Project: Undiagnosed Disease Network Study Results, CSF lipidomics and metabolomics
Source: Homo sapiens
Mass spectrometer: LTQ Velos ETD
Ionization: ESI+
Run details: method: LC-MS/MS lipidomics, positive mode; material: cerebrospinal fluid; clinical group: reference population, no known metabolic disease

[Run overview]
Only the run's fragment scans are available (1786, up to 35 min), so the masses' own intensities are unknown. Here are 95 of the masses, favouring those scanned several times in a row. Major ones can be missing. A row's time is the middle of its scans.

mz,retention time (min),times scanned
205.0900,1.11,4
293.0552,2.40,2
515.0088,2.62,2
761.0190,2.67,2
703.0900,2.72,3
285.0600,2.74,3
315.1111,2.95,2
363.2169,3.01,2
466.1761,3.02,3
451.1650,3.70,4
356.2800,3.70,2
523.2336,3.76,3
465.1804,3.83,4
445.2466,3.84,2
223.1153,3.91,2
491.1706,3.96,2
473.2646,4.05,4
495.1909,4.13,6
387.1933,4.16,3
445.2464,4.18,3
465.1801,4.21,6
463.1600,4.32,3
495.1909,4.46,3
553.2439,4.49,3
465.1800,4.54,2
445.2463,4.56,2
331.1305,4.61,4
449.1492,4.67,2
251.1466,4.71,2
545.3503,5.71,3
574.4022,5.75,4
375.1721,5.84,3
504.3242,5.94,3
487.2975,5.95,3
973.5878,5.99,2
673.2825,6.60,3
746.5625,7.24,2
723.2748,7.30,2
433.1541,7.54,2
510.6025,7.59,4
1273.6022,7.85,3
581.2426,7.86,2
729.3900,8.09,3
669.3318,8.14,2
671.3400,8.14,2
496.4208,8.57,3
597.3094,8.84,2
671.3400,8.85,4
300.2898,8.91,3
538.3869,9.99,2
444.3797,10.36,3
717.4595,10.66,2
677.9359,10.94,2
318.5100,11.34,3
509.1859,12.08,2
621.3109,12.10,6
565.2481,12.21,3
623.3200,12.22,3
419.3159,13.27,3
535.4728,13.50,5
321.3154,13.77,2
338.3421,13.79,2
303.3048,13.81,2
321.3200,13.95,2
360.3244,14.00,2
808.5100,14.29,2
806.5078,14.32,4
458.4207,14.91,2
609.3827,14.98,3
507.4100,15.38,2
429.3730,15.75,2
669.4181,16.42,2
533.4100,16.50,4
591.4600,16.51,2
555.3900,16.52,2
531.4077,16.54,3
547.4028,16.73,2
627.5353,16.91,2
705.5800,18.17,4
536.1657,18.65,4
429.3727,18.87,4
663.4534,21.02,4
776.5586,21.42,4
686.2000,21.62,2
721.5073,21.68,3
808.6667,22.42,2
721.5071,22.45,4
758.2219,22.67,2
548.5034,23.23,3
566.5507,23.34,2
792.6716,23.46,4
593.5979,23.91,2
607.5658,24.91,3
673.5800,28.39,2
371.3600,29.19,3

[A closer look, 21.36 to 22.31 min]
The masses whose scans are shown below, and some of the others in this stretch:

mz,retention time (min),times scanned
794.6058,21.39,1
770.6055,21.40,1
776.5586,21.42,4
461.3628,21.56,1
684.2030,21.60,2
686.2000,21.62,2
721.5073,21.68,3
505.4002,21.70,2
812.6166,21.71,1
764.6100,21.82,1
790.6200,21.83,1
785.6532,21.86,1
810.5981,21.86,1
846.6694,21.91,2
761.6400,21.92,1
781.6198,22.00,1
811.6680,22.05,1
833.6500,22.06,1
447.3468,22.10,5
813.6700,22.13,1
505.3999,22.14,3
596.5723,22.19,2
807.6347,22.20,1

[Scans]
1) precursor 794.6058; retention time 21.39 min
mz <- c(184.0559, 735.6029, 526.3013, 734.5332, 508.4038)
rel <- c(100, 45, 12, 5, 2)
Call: Tentative composition C46H85NO7P+.

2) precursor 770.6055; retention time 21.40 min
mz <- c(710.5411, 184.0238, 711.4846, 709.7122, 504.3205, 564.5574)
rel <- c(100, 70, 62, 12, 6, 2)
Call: Tentative composition C44H85NO7P+. Some main peaks are unassigned, so the spectrum may be mixed.

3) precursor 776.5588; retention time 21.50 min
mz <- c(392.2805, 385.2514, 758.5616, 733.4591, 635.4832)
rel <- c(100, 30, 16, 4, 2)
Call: Tentatively the lipid PE 40:5 (C45H80NO8P, [M+H-H2O]+). This scan alone may not settle the call.
Assigned peaks:
385.2514 C21H38O4P+
392.2805 C23H38NO4+

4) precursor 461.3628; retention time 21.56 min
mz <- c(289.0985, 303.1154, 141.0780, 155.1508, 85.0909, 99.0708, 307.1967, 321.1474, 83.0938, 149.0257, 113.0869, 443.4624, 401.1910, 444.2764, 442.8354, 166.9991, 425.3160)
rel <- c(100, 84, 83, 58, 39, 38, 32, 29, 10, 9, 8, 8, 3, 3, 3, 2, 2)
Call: Composition C29H49O4+; not identified further. This scan alone may not settle the call. Some main peaks are unassigned, so the spectrum may be mixed.

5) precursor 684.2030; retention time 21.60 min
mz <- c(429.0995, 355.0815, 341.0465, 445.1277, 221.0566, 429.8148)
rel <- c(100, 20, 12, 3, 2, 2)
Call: Reads as siloxane background ion. This scan alone may not settle the call.

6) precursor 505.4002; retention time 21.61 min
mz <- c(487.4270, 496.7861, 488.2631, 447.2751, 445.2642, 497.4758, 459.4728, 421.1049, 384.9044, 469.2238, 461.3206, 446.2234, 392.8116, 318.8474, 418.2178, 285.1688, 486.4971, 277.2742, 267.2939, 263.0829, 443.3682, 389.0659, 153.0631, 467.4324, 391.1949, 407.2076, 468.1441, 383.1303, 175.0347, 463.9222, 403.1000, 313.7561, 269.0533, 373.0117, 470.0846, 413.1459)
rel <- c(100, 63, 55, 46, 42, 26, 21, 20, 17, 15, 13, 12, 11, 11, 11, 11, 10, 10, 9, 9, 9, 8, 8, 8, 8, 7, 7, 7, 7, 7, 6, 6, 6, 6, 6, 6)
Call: Tentative composition C30H53N2O4+. This scan alone may not settle the call.

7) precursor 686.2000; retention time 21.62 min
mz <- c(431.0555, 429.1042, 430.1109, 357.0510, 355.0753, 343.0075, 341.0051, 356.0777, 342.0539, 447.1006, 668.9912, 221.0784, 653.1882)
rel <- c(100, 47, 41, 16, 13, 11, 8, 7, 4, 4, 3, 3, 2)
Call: Reads as siloxane background ion. This scan alone may not settle the call.

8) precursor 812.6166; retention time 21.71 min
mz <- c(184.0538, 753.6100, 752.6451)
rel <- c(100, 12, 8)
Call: Tentative composition C46H87NO8P+. This scan alone may not settle the call.

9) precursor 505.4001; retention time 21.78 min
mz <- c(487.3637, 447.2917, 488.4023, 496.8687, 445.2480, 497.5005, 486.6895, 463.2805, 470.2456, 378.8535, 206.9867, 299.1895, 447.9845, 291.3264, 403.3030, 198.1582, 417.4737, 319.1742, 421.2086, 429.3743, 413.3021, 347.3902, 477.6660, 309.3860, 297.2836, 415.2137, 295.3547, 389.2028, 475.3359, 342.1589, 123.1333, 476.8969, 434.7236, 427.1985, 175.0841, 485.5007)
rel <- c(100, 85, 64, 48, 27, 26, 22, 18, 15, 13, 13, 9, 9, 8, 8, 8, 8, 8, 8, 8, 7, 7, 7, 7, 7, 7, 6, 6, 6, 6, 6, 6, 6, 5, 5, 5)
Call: Tentative composition C30H53N2O4+. This scan alone may not settle the call.

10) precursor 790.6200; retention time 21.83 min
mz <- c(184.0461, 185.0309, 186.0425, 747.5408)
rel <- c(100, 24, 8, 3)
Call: Tentative composition C47H84NO8+.
Assigned peaks:
184.0461 C4H10NO7+

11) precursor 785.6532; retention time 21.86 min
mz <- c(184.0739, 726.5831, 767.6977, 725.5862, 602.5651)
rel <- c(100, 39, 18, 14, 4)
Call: Probably SM 40:2;O2, C45H89N2O6P, as [M+H]+.
Assigned peaks:
184.0739 C5H15NO4P+
725.5862 C43H82O6P+ loss of C2H8N2
726.5831 C42H81NO6P+ loss of C3H9N

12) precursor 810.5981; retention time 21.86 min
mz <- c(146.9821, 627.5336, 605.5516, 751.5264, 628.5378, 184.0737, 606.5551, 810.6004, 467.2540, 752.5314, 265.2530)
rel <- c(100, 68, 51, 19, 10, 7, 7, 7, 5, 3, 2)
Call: Composition C44H86NNaO8P+; not identified further. This scan alone may not settle the call.
Assigned peaks:
146.9821 C2H5NaO4P+
467.2540 C23H41NaO6P+
605.5516 C39H73O4+
751.5264 C41H77NaO8P+ loss of C3H9N
810.6004 precursor

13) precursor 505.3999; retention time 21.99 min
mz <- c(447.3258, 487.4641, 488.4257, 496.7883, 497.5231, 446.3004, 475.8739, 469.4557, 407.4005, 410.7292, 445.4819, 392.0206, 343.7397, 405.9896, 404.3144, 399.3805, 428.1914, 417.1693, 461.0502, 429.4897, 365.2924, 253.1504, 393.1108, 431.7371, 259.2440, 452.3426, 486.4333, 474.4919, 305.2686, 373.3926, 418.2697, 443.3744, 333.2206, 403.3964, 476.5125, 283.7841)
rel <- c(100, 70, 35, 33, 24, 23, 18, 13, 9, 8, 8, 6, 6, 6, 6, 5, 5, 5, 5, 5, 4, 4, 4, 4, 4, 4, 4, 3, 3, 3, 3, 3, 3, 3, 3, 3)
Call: Tentative composition C30H53N2O4+. This scan alone may not settle the call.

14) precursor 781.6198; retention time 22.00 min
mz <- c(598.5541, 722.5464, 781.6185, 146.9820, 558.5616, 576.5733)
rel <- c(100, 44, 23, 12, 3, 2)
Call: C43H87N2NaO6P+; most likely C43H87N2O6P as [M+Na]+. No structure assigned.
Assigned peaks:
146.9820 C2H5NaO4P+
598.5541 C38H73NNaO2+
722.5464 C40H78NNaO6P+ loss of C3H9N
781.6185 precursor

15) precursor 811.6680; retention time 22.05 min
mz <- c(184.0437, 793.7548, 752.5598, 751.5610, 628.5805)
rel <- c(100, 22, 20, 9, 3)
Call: C47H92N2O6P+; most likely C47H91N2O6P as [M+H]+. No structure assigned. This scan alone may not settle the call.

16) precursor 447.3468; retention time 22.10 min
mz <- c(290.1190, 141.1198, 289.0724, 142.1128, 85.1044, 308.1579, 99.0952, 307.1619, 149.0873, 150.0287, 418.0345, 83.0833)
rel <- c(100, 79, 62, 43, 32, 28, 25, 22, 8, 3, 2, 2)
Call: Tentative composition C28H47O4+. Some main peaks are unassigned, so the spectrum may be mixed.

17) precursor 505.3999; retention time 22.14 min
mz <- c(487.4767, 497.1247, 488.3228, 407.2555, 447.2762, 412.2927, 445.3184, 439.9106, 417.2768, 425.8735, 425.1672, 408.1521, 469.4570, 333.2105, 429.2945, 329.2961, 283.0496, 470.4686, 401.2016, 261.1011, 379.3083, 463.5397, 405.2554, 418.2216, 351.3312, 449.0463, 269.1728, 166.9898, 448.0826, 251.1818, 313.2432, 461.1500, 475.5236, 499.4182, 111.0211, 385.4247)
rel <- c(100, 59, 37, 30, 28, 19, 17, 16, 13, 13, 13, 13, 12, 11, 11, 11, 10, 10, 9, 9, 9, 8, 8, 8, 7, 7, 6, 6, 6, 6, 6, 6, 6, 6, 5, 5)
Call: Tentative composition C30H53N2O4+. This scan alone may not settle the call. Some main peaks are unassigned, so the spectrum may be mixed.

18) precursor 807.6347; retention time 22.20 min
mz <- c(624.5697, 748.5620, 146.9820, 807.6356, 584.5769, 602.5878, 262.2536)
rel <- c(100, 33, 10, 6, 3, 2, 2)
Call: Tentatively the lipid SM 40:2;O2 (C45H89N2O6P, [M+Na]+).
Assigned peaks:
146.9820 C2H5NaO4P+
624.5697 C40H75NNaO2+
748.5620 C42H80NNaO6P+ loss of C3H9N
807.6356 precursor

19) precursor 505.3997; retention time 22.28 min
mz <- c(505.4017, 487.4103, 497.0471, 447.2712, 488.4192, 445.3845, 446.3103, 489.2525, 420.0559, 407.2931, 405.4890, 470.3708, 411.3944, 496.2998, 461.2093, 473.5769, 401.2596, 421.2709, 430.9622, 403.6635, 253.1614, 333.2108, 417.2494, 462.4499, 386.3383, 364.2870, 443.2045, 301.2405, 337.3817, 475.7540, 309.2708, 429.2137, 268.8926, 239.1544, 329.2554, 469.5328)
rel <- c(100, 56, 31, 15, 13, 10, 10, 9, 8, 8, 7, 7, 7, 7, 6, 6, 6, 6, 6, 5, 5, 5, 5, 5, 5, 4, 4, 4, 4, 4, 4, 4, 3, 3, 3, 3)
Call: Tentative composition C30H53N2O4+. This scan alone may not settle the call.

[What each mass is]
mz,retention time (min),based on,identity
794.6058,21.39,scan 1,tentatively C46H85NO7P+
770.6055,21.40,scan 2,tentatively C44H85NO7P+ (the spectrum may be mixed)
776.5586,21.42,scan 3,"tentatively PE 40:5, C45H80NO8P [M+H-H2O]+"
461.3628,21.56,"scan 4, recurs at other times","probably C29H49O4+ (the spectrum may be mixed) (perhaps background, or a peak's tail)"
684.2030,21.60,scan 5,probably a siloxane background ion
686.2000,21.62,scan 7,probably a siloxane background ion
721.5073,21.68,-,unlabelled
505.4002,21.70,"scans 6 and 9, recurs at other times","tentatively C30H53N2O4+ (perhaps background, or a peak's tail)"
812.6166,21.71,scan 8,tentatively C46H87NO8P+
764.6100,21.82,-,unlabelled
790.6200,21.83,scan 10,tentatively C47H84NO8+
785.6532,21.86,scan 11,"likely SM 40:2;O2, C45H89N2O6P [M+H]+"
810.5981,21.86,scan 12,probably C44H86NNaO8P+
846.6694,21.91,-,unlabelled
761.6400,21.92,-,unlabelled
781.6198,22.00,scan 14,probably C43H87N2O6P [M+Na]+
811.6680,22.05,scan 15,probably C47H91N2O6P [M+H]+
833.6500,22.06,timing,probably [M+Na]+ of the molecule that gives 811.6680 (C47H91N2O6P)
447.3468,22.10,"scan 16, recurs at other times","tentatively C28H47O4+ (the spectrum may be mixed) (perhaps background, or a peak's tail)"
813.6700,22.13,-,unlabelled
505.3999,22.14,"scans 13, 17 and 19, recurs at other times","tentatively C30H53N2O4+ (perhaps background, or a peak's tail)"
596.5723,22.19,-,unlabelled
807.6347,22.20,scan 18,"tentatively SM 40:2;O2, C45H89N2O6P [M+Na]+"

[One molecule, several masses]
- At 22.05 min, 2 masses probably come from one molecule, C47H91N2O6P: 811.6680 [M+H]+ and 833.6500 [M+Na]+.